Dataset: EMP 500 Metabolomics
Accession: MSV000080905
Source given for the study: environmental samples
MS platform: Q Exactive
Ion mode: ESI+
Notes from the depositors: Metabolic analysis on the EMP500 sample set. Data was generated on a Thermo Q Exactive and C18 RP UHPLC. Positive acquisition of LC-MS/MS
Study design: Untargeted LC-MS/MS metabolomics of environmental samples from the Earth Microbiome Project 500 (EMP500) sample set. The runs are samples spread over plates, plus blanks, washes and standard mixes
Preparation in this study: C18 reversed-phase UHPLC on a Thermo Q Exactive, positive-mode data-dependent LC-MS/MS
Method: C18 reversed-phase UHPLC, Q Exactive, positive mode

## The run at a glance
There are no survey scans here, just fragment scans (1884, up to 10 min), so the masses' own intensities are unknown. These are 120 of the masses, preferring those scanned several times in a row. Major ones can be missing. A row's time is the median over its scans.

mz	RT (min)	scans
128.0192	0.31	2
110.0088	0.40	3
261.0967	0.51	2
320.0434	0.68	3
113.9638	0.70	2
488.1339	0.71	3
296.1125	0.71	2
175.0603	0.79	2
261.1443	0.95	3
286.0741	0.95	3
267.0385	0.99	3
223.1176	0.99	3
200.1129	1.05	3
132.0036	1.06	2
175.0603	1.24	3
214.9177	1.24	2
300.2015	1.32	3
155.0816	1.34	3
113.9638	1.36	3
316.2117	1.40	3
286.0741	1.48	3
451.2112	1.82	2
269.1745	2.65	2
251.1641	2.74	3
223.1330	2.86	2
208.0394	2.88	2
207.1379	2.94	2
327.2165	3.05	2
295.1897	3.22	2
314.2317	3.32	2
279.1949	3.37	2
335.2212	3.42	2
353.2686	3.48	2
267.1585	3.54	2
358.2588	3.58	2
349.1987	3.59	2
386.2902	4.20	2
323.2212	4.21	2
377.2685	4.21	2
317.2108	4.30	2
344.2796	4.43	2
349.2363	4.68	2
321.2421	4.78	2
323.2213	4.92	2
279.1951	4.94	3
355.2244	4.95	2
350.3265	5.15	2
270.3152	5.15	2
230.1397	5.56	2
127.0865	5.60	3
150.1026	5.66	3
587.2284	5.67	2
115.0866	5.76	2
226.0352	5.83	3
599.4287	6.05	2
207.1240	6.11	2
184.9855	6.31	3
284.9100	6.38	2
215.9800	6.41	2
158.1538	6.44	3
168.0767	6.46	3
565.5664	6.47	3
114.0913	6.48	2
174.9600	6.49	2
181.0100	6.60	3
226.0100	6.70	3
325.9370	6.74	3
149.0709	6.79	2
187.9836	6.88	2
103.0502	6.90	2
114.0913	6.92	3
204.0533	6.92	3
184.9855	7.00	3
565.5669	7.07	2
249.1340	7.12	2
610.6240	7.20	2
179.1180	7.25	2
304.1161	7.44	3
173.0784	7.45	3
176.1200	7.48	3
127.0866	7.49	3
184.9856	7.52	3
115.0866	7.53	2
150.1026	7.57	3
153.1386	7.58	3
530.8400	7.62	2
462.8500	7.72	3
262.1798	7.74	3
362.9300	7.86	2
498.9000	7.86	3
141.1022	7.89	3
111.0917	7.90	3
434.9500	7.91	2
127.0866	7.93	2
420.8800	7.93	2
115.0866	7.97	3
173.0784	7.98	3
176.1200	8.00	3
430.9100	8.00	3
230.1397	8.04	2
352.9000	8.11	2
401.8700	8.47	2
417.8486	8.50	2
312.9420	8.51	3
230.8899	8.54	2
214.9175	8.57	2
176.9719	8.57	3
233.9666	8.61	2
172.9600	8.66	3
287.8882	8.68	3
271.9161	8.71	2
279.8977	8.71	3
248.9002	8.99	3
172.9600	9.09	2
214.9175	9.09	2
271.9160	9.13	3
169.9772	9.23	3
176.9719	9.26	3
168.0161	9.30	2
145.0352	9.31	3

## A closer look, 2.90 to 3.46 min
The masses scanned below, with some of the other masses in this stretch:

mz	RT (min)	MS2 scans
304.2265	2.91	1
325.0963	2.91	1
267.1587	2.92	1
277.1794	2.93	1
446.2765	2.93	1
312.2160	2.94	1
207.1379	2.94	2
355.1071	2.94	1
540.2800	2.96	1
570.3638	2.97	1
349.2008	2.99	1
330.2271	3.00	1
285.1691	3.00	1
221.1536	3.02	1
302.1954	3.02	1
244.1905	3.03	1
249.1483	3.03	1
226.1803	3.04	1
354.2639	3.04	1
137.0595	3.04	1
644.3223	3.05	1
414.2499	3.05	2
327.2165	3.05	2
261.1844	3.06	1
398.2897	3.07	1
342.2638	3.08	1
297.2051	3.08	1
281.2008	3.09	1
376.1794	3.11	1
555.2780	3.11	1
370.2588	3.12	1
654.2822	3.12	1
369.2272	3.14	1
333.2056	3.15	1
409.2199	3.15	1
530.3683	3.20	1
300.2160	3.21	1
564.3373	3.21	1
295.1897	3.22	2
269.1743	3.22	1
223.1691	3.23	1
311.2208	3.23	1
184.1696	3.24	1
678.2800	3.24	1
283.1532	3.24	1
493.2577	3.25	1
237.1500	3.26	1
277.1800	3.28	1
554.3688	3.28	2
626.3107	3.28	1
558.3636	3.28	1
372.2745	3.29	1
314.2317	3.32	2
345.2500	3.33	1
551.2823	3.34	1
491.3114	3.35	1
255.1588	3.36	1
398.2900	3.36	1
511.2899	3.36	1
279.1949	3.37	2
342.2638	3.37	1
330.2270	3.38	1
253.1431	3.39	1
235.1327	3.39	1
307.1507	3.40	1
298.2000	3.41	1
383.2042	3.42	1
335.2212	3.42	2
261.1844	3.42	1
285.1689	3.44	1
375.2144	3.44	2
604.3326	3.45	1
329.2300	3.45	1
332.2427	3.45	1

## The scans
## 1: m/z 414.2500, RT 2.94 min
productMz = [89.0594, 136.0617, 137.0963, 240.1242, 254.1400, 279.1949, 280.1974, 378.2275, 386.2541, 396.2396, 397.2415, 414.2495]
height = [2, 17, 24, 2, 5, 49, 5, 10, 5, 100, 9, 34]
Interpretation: Mass differences fit H2O to 396.2396, 2 H2O to 378.2275. Formula candidates: C21H36NO7+, score 0.63. The first would be C21H35NO7 as [M+H]+. Assuming C21H36NO7+: fragment formulas: 396.2396 C21H34NO6+, 386.2541 C20H36NO6+, 378.2275 C21H32NO5+, 279.1949 C17H27O3+, 254.1400 C13H20NO4+, 137.0963 C9H13O+. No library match.

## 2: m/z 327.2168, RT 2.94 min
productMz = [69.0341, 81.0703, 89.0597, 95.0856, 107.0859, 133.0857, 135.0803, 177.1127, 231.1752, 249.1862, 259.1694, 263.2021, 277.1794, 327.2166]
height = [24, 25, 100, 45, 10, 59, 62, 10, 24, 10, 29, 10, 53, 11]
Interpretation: Best ion formula, uncertain: C18H31O5+. Confidence 0.51.
Assigned peaks: 69.0341 C4H5O+ | 81.0703 C6H9+ | 95.0856 C7H11+ | 107.0859 C8H11+ | 135.0803 C9H11O+ | 231.1752 C16H23O+ | 249.1862 C16H25O2+ | 259.1694 C17H23O2+ | 263.2021 C17H27O2+ | 277.1794 C17H25O3+ | 327.2166 C18H31O5+ precursor

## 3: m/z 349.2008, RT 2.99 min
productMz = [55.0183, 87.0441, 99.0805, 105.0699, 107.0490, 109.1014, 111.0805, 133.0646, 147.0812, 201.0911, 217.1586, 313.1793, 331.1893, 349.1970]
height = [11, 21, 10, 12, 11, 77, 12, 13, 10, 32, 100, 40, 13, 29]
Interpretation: Ion formula C20H29O5+; adduct and structure open. Confidence 1.00.
Assigned peaks: 55.0183 C3H3O+ | 87.0441 C4H7O2+ | 99.0805 C6H11O+ | 105.0699 C8H9+ | 107.0490 C7H7O+ | 109.1014 C8H13+ | 111.0805 C7H11O+ | 133.0646 C9H9O+ | 147.0812 C10H11O+ | 201.0911 C13H13O2+ | 217.1586 C15H21O+ | 313.1793 C20H25O3+ | 331.1893 C20H27O4+ | 349.1970 C20H29O5+ precursor

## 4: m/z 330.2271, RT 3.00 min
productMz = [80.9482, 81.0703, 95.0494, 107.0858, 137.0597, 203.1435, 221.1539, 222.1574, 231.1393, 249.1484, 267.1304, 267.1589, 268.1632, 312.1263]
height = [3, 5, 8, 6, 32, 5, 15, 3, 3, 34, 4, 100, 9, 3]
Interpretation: Likely formula C17H28O5 ([M+NH4]+, ion C17H32NO5+). Confidence 0.95.
Chance of each structure for C17H28O5 [M+NH4]+: methyl 9-(2-methoxy-3,4-dimethyl-5-oxofuran-2-yl)nonanoate, COC(=O)CCCCCCCCC1(OC)OC(=O)C(C)=C1C: 26% | dimethyl 2-(2-oxocyclododecyl)propanedioate, COC(=O)C(C(=O)OC)C1CCCCCCCCCCC1=O: 8% | not listed: 66%
Assigned peaks: 81.0703 C6H9+ | 95.0494 C6H7O+ | 107.0858 C8H11+ | 137.0597 C8H9O2+ | 203.1435 C14H19O+ | 221.1539 C14H21O2+ | 249.1484 C15H21O3+ | 267.1589 C15H23O4+

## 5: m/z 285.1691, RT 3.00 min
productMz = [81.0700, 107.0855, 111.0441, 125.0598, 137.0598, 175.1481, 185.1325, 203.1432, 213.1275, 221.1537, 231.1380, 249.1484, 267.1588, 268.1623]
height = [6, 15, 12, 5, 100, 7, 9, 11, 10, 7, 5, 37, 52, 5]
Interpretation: Ion formula C15H25O5+; adduct and structure open. Confidence 1.00.
Assigned peaks: 81.0700 C6H9+ | 107.0855 C8H11+ | 111.0441 C6H7O2+ | 125.0598 C7H9O2+ | 137.0598 C8H9O2+ | 175.1481 C13H19+ | 185.1325 C14H17+ | 203.1432 C14H19O+ | 213.1275 C15H17O+ | 221.1537 C14H21O2+ | 231.1380 C15H19O2+ | 249.1484 C15H21O3+ | 267.1588 C15H23O4+

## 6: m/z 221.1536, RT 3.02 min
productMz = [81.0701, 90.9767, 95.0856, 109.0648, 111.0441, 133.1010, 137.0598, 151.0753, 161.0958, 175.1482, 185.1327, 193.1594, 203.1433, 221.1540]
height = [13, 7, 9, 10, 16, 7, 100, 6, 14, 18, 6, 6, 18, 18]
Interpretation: Ion formula C14H21O2+; adduct and structure open. Confidence 1.00.
Assigned peaks: 81.0701 C6H9+ | 95.0856 C7H11+ | 109.0648 C7H9O+ | 111.0441 C6H7O2+ | 133.1010 C10H13+ | 137.0598 C8H9O2+ | 151.0753 C9H11O2+ | 161.0958 C11H13O+ | 175.1482 C13H19+ | 185.1327 C14H17+ | 193.1594 C13H21O+ | 203.1433 C14H19O+ | 221.1540 C14H21O2+ precursor

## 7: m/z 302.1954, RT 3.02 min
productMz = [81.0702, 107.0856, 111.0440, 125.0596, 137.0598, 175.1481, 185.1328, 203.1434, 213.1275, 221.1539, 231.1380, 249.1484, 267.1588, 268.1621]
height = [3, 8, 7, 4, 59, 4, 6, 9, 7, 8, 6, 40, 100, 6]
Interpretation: Likely formula C15H24O5 ([M+NH4]+, ion C15H28NO5+). Confidence 0.99.
Chance of each structure for C15H24O5 [M+NH4]+: Dayaolingzhilactone A, CC1=C(C)C(O)(CCCCCCCCC(=O)O)OC1=O: 44% | 11-(2-hydroxy-5-oxo-2H-furan-3-yl)undecanoic acid, O=C(O)CCCCCCCCCCC1=CC(=O)OC1O: 5% | not listed: 51%
Assigned peaks: 107.0856 C8H11+ | 111.0440 C6H7O2+ | 137.0598 C8H9O2+ | 175.1481 C13H19+ | 185.1328 C14H17+ | 203.1434 C14H19O+ | 213.1275 C15H17O+ | 221.1539 C14H21O2+ | 231.1380 C15H19O2+ | 249.1484 C15H21O3+ | 267.1588 C15H23O4+

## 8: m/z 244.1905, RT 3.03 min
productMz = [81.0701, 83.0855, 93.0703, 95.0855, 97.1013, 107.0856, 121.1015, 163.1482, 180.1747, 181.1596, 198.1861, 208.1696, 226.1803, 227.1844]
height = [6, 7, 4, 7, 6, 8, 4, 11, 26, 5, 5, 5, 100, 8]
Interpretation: Likely formula C13H25NO3 ([M+H]+, ion C13H26NO3+). Confidence 0.99. Class: Fatty Acyls.
Chance of each structure for C13H25NO3 [M+H]+: 13-amino-13-oxotridecanoic acid, NC(=O)CCCCCCCCCCCC(=O)O (in silico): 21% | not listed: 79%
Assigned peaks: 81.0701 C6H9+ | 83.0855 C6H11+ | 93.0703 C7H9+ | 95.0855 C7H11+ | 97.1013 C7H13+ | 107.0856 C8H11+ | 121.1015 C9H13+ | 163.1482 C12H19+ | 180.1747 C12H22N+ | 181.1596 C12H21O+ | 198.1861 C12H24NO+ | 208.1696 C13H22NO+ | 226.1803 C13H24NO2+

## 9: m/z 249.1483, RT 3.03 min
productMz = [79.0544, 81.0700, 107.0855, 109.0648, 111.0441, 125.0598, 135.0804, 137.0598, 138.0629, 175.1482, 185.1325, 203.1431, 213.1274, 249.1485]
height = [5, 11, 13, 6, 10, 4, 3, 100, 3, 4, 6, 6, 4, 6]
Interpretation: Appears at about the same time as scan 7, and together they fit one molecule, C15H24O5, as [M+NH4]+ there and [M+H-2H2O]+ here. The ion is then C15H21O3+.
Assigned peaks: 79.0544 C6H7+ | 81.0700 C6H9+ | 107.0855 C8H11+ | 109.0648 C7H9O+ | 111.0441 C6H7O2+ | 125.0598 C7H9O2+ | 137.0598 C8H9O2+ | 175.1482 C13H19+ | 185.1325 C14H17+ | 203.1431 C14H19O+ | 213.1274 C15H17O+ | 249.1485 C15H21O3+ precursor

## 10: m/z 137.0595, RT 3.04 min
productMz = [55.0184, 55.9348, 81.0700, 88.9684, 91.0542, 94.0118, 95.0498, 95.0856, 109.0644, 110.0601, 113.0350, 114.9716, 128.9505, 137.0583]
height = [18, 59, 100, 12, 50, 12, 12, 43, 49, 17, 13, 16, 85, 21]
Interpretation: Ion formula C8H9O2+; adduct and structure open.

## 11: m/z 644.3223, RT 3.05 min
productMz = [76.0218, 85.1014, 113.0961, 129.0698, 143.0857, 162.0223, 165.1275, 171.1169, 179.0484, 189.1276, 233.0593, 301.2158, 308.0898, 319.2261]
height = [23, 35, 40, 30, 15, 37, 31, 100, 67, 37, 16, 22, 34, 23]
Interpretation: Likely formula C30H49N3O10S ([M+H]+, ion C30H50N3O10S+). Confidence 0.81. Class: Carboxylic acids and derivatives.
Assigned peaks: 76.0218 C2H6NS+ | 85.1014 C6H13+ | 113.0961 C7H13O+ | 129.0698 C10H9+ | 143.0857 C11H11+ | 162.0223 C5H8NO3S+ | 165.1275 C11H17O+ | 171.1169 C13H15+ | 189.1276 C13H17O+ | 301.2158 C20H29O2+ | 308.0898 C10H18N3O6S+ | 319.2261 C20H31O3+

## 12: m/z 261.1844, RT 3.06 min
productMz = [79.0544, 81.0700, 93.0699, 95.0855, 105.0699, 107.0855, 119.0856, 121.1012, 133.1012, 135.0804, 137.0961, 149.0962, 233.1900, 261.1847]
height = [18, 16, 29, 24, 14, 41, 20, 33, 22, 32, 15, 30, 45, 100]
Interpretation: Ion formula C17H25O2+; adduct and structure open. Confidence 1.00.
Assigned peaks: 79.0544 C6H7+ | 81.0700 C6H9+ | 93.0699 C7H9+ | 95.0855 C7H11+ | 105.0699 C8H9+ | 107.0855 C8H11+ | 119.0856 C9H11+ | 121.1012 C9H13+ | 133.1012 C10H13+ | 135.0804 C9H11O+ | 137.0961 C9H13O+ | 149.0962 C10H13O+ | 233.1900 C16H25O+ | 261.1847 C17H25O2+ precursor

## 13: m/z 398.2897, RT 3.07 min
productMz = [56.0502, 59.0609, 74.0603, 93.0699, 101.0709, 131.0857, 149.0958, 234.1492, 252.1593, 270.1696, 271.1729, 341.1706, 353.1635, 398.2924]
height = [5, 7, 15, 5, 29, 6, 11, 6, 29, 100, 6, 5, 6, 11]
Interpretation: Best ion formula, uncertain: C22H40NO5+. Confidence 0.67.
Assigned peaks: 56.0502 C3H6N+ | 74.0603 C3H8NO+ | 93.0699 C7H9+ | 131.0857 C10H11+ | 149.0958 C10H13O+ | 252.1593 C14H22NO3+ | 270.1696 C14H24NO4+ | 398.2924 C22H40NO5+ precursor

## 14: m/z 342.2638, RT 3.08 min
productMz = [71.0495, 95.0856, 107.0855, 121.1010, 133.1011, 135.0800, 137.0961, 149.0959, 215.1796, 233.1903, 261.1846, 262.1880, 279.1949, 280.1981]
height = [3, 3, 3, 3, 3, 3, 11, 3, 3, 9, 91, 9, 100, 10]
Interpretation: Likely formula C19H32O4 ([M+NH4]+, ion C19H36NO4+). Confidence 0.96.
Assigned peaks: 137.0961 C9H13O+ | 233.1903 C16H25O+ | 261.1846 C17H25O2+ | 279.1949 C17H27O3+

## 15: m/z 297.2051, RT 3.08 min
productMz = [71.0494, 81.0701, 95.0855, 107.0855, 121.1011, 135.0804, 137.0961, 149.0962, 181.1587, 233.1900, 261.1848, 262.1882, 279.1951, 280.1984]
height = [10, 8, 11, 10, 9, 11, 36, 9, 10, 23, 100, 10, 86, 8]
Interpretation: Likely formula C17H28O4 ([M+H]+, ion C17H29O4+). Confidence 0.81.
Assigned peaks: 71.0494 C4H7O+ | 81.0701 C6H9+ | 95.0855 C7H11+ | 107.0855 C8H11+ | 121.1011 C9H13+ | 135.0804 C9H11O+ | 137.0961 C9H13O+ | 149.0962 C10H13O+ | 181.1587 C12H21O+ | 233.1900 C16H25O+ | 261.1848 C17H25O2+ | 279.1951 C17H27O3+

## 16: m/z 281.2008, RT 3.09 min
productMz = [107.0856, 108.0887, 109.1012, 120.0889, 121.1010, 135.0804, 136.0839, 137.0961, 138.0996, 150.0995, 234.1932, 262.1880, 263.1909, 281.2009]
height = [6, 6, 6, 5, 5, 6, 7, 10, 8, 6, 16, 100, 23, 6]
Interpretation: Low-mass fragments fit 121.1010 C9H13+, 109.1012 C8H13+, 107.0856 C8H11+. Formula: undetermined. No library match.

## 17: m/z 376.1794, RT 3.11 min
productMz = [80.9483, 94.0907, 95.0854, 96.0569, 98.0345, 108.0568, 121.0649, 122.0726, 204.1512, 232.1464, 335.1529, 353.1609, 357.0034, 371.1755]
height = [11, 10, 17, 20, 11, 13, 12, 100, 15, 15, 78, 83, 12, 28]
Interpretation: Low-mass fragments fit 98.0345 C3H4N3O+, 95.0854 C7H11+. Formula: undetermined. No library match.

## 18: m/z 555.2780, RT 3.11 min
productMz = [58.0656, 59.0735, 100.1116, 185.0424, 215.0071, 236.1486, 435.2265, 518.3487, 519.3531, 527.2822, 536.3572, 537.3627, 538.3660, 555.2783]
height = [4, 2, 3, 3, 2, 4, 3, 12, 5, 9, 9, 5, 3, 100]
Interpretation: Ion formula C26H44NaO11+; adduct and structure open. Another ion of the same compound would help confirm this.

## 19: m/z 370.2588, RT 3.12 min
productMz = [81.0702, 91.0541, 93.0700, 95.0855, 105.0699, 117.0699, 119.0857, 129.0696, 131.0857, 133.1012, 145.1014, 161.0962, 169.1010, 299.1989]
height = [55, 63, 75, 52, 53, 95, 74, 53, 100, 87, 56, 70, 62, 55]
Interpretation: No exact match. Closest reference: 7-hydroxy-1,4a-dimethyl-9-oxo-7-propan-2-yl-2,3,4,4b,5,6,10,10a-octahydrophenanthrene-1-carboxylic acid, CC(C)C1(O)C=C2C(=O)CC3C(C)(C(=O)O)CCCC3(C)C2CC1 ([M+NH4]+ 352.2482), shifted by +18.0106 (+H2O). That gives C20H36NO5+. The scaffold is a hypothesis.
Assigned peaks: 81.0702 C6H9+ | 91.0541 C7H7+ | 93.0700 C7H9+ | 95.0855 C7H11+ | 105.0699 C8H9+ | 117.0699 C9H9+ | 119.0857 C9H11+ | 129.0696 C10H9+ | 131.0857 C10H11+ | 133.1012 C10H13+ | 145.1014 C11H13+ | 161.0962 C11H13O+ | 169.1010 C13H13+

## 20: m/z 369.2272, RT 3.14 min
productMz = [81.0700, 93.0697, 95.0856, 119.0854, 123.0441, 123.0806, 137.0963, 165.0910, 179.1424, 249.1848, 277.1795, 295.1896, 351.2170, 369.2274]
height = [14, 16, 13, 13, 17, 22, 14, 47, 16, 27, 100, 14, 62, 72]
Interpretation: Ion formula C20H33O6+; adduct and structure open. Confidence 0.98.
Assigned peaks: 81.0700 C6H9+ | 93.0697 C7H9+ | 95.0856 C7H11+ | 119.0854 C9H11+ | 123.0441 C7H7O2+ | 123.0806 C8H11O+ | 137.0963 C9H13O+ | 165.0910 C10H13O2+ | 179.1424 C12H19O+ | 249.1848 C16H25O2+ | 277.1795 C17H25O3+ | 295.1896 C17H27O4+ | 351.2170 C20H31O5+ | 369.2274 C20H33O6+ precursor

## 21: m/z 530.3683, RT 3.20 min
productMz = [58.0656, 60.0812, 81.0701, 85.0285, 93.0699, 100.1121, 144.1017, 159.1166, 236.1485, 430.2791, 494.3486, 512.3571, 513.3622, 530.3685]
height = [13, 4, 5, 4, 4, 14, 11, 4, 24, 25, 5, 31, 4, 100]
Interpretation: Likely formula C28H51NO8 ([M+H]+, ion C28H52NO8+). Confidence 0.90.
Assigned peaks: 58.0656 C3H8N+ | 60.0812 C3H10N+ | 81.0701 C6H9+ | 85.0285 C4H5O2+ | 93.0699 C7H9+ | 100.1121 C6H14N+ | 144.1017 C7H14NO2+ | 159.1166 C12H15+ | 236.1485 C10H22NO5+ | 430.2791 C22H40NO7+ | 494.3486 C28H48NO6+ | 512.3571 C28H50NO7+ | 530.3685 C28H52NO8+ precursor

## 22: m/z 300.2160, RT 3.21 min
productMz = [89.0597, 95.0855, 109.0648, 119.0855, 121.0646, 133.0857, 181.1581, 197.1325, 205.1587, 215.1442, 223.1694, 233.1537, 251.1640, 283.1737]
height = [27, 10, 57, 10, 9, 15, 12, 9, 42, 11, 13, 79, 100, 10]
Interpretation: Likely formula C16H26O4 ([M+NH4]+, ion C16H30NO4+). Confidence 0.99.
Assigned peaks: 95.0855 C7H11+ | 109.0648 C7H9O+ | 119.0855 C9H11+ | 121.0646 C8H9O+ | 181.1581 C12H21O+ | 197.1325 C15H17+ | 205.1587 C14H21O+ | 215.1442 C15H19O+ | 223.1694 C14H23O2+ | 233.1537 C15H21O2+ | 251.1640 C15H23O3+

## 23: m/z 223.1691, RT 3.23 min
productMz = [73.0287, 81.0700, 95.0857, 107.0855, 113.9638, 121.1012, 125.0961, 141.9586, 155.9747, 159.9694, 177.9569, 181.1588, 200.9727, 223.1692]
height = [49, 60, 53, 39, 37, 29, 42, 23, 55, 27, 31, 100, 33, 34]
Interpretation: Ion formula C14H23O2+; adduct and structure open. Confidence 0.99.
Chance of each structure for C14H22O2 [M+H]+: Rishitin, C=C(C)C1CCC2=C(C1)C(C)C(O)C(O)C2: 10% | 7E,9E,11-Dodecatrienyl acetate, C=CC=CC=CCCCCCCOC(C)=O: 7% | not listed: 83%
Assigned peaks: 73.0287 C3H5O2+ | 81.0700 C6H9+ | 95.0857 C7H11+ | 107.0855 C8H11+ | 121.1012 C9H13+ | 125.0961 C8H13O+ | 181.1588 C12H21O+ | 223.1692 C14H23O2+ precursor

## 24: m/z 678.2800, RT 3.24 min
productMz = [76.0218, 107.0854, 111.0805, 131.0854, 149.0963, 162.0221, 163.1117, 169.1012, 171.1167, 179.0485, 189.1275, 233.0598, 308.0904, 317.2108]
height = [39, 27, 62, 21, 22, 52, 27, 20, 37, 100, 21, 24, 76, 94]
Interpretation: Low-mass fragments fit 171.1167 C13H15+, 169.1012 C13H13+, 131.0854 C10H11+, 107.0854 C8H11+. Formula: undetermined. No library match.

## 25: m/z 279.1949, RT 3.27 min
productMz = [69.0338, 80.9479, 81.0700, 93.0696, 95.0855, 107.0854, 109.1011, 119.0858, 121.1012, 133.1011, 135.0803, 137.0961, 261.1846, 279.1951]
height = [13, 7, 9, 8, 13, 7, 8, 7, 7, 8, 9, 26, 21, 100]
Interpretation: Ion formula C17H27O3+; adduct and structure open. Confidence 0.99.
Assigned peaks: 69.0338 C4H5O+ | 81.0700 C6H9+ | 93.0696 C7H9+ | 95.0855 C7H11+ | 107.0854 C8H11+ | 109.1011 C8H13+ | 119.0858 C9H11+ | 121.1012 C9H13+ | 133.1011 C10H13+ | 135.0803 C9H11O+ | 137.0961 C9H13O+ | 261.1846 C17H25O2+ | 279.1951 C17H27O3+ precursor

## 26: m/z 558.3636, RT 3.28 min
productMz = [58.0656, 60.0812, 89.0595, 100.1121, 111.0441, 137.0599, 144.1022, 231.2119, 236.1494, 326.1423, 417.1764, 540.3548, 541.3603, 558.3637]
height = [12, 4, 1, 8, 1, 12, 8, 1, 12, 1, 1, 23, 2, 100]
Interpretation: Mass differences fit H2O to 540.3548. Formula candidates: C29H52NO9+, score 0.88. The first would be C29H51NO9 as [M+H]+. Assuming C29H52NO9+: assigned product ions: 540.3548 C29H50NO8+, 236.1494 C10H22NO5+, 231.2119 C17H27+, 144.1022 C7H14NO2+, 137.0599 C8H9O2+, 111.0441 C6H7O2+, 100.1121 C6H14N+, 89.0595 C4H9O2+, 60.0812 C3H10N+, 58.0656 C3H8N+. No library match.

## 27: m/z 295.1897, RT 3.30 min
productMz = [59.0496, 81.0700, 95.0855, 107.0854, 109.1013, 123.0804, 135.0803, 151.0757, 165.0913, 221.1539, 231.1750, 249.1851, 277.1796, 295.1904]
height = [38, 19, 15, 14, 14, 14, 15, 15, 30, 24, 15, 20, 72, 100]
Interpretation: Likely formula C17H26O4 ([M+H]+, ion C17H27O4+). Confidence 0.83.
Assigned peaks: 59.0496 C3H7O+ | 81.0700 C6H9+ | 95.0855 C7H11+ | 107.0854 C8H11+ | 109.1013 C8H13+ | 123.0804 C8H11O+ | 135.0803 C9H11O+ | 151.0757 C9H11O2+ | 165.0913 C10H13O2+ | 221.1539 C14H21O2+ | 231.1750 C16H23O+ | 249.1851 C16H25O2+ | 277.1796 C17H25O3+ | 295.1904 C17H27O4+ precursor

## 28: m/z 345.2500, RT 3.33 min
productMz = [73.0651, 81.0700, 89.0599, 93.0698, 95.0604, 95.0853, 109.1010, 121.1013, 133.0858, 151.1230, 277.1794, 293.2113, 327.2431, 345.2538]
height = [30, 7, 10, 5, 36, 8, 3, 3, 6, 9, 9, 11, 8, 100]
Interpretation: Formula candidates: C16H33N4O4+, score 0.79. The first would be C16H32N4O4 as [M+H]+. Assuming C16H33N4O4+: fragments: 151.1230 C9H15N2+, 121.1013 C9H13+, 109.1010 C8H13+, 95.0853 C7H11+, 95.0604 C5H7N2+, 93.0698 C7H9+, 81.0700 C6H9+, 73.0651 C4H9O+. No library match.

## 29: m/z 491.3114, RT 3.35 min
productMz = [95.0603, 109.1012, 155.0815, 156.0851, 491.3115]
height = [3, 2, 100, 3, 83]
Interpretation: Best ion formula, uncertain: C30H44NaO4+. Another ion of the same compound would help confirm this. Some main peaks are unassigned, so the spectrum may be mixed.

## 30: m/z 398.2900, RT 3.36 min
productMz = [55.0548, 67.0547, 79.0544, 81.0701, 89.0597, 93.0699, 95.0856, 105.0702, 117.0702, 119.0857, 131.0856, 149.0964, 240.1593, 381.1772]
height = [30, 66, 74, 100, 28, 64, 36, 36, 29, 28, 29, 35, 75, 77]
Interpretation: Ion formula C22H40NO5+; adduct and structure open. Confidence 0.99.
Assigned peaks: 55.0548 C4H7+ | 67.0547 C5H7+ | 79.0544 C6H7+ | 81.0701 C6H9+ | 93.0699 C7H9+ | 95.0856 C7H11+ | 105.0702 C8H9+ | 117.0702 C9H9+ | 119.0857 C9H11+ | 131.0856 C10H11+ | 149.0964 C10H13O+ | 240.1593 C13H22NO3+

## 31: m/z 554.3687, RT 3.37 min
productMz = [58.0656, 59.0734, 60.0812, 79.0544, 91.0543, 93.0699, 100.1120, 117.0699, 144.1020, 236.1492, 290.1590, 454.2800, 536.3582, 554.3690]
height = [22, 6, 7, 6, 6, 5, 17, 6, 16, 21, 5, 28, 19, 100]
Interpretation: Likely formula C30H51NO8 ([M+H]+, ion C30H52NO8+). Confidence 0.79.
Assigned peaks: 58.0656 C3H8N+ | 60.0812 C3H10N+ | 79.0544 C6H7+ | 91.0543 C7H7+ | 93.0699 C7H9+ | 100.1120 C6H14N+ | 117.0699 C9H9+ | 144.1020 C7H14NO2+ | 236.1492 C10H22NO5+ | 290.1590 C13H24NO6+ | 454.2800 C24H40NO7+ | 536.3582 C30H50NO7+ | 554.3690 C30H52NO8+ precursor

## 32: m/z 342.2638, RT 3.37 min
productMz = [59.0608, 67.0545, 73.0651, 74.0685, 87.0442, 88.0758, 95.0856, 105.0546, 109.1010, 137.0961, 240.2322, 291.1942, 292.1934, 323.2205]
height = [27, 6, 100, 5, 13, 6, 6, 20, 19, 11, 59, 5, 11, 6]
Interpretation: Best ion formula, uncertain: C19H36NO4+. Confidence 0.81.
Assigned peaks: 67.0545 C5H7+ | 73.0651 C4H9O+ | 87.0442 C4H7O2+ | 88.0758 C4H10NO+ | 95.0856 C7H11+ | 105.0546 C4H9O3+ | 109.1010 C8H13+ | 137.0961 C9H13O+ | 240.2322 C15H30NO+

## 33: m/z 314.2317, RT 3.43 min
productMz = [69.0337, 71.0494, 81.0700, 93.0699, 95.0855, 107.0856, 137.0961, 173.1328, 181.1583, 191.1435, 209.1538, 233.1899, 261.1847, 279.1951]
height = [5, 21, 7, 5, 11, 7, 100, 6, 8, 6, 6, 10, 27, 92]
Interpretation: Likely formula C17H28O4 ([M+NH4]+, ion C17H32NO4+). Confidence 0.99.
Assigned peaks: 69.0337 C4H5O+ | 71.0494 C4H7O+ | 81.0700 C6H9+ | 93.0699 C7H9+ | 95.0855 C7H11+ | 107.0856 C8H11+ | 137.0961 C9H13O+ | 181.1583 C12H21O+ | 209.1538 C13H21O2+ | 233.1899 C16H25O+ | 261.1847 C17H25O2+ | 279.1951 C17H27O3+

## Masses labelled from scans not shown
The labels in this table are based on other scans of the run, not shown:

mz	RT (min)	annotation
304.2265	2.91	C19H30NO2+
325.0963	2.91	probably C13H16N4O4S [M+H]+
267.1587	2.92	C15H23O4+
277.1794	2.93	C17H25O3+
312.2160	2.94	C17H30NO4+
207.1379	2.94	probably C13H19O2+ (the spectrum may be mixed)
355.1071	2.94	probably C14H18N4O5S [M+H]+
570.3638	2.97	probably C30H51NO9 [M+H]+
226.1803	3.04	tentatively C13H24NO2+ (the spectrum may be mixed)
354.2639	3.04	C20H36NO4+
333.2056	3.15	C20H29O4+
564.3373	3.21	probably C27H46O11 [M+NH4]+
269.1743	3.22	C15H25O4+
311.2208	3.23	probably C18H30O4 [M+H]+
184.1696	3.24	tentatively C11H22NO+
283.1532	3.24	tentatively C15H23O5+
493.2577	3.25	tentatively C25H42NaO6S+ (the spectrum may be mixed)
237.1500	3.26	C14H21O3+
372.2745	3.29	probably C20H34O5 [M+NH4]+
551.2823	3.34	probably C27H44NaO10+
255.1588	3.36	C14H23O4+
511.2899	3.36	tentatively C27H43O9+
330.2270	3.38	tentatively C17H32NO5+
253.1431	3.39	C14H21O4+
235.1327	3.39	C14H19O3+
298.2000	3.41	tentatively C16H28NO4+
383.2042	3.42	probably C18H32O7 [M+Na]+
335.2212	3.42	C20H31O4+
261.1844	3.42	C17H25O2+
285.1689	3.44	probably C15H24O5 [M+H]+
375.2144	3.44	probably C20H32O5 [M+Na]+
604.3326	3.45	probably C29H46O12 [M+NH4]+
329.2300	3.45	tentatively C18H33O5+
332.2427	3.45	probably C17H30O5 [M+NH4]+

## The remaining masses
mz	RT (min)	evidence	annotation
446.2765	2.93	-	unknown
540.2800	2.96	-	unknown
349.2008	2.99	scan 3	C20H29O5+
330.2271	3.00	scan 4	probably C17H28O5 [M+NH4]+
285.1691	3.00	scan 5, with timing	probably [M+H]+ of the molecule that gives 302.1954 (C15H24O5)
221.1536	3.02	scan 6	C14H21O2+
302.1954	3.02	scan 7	probably C15H24O5 [M+NH4]+
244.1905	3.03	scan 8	probably C13H25NO3 [M+H]+
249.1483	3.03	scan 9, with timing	probably [M+H-2H2O]+ of the molecule that gives 302.1954 (C15H24O5)
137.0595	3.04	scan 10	probably C8H9O2+
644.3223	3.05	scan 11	probably C30H49N3O10S [M+H]+
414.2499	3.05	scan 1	unknown
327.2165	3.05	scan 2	tentatively C18H31O5+
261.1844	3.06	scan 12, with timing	probably [M+H-2H2O]+ of the molecule that gives 297.2051 (C17H28O4)
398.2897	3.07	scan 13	tentatively C22H40NO5+
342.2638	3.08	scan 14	probably C19H32O4 [M+NH4]+
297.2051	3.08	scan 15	probably C17H28O4 [M+H]+
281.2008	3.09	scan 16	unknown
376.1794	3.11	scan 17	unknown
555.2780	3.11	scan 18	probably C26H44NaO11+
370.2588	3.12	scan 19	C20H36NO5+
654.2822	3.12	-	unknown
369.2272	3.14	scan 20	C20H33O6+
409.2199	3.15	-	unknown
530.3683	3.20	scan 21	probably C28H51NO8 [M+H]+
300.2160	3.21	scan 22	probably C16H26O4 [M+NH4]+
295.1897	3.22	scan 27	probably C17H26O4 [M+H]+
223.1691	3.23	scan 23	C14H23O2+
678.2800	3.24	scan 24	unknown
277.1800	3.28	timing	probably [M+H-H2O]+ of the molecule that gives 295.1897 (C17H26O4)
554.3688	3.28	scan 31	probably C30H51NO8 [M+H]+
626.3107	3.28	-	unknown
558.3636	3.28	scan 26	unknown
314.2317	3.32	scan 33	probably C17H28O4 [M+NH4]+
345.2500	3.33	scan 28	unknown
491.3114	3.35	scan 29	tentatively C30H44NaO4+ (the spectrum may be mixed)
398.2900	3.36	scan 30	C22H40NO5+
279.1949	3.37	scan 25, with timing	probably [M+H-H2O]+ of the molecule that gives 314.2317 (C17H28O4)
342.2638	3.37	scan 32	tentatively C19H36NO4+
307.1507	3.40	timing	probably [M+Na]+ of the molecule that gives 285.1689 (C15H24O5)

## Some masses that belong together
- At 3.02 min, 3 masses probably come from one molecule, C15H24O5: 302.1954 [M+NH4]+, 285.1691 [M+H]+ and 249.1483 [M+H-2H2O]+.
- At 3.08 min, 2 masses probably come from one molecule, C17H28O4: 297.2051 [M+H]+ and 261.1844 [M+H-2H2O]+.
- At 3.22 min, 2 masses probably come from one molecule, C17H26O4: 295.1897 [M+H]+ and 277.1800 [M+H-H2O]+.
- At 3.32 min, 2 masses probably come from one molecule, C17H28O4: 314.2317 [M+NH4]+ and 279.1949 [M+H-H2O]+.
- At 3.44 min, 2 masses probably come from one molecule, C15H24O5: 285.1689 [M+H]+ and 307.1507 [M+Na]+.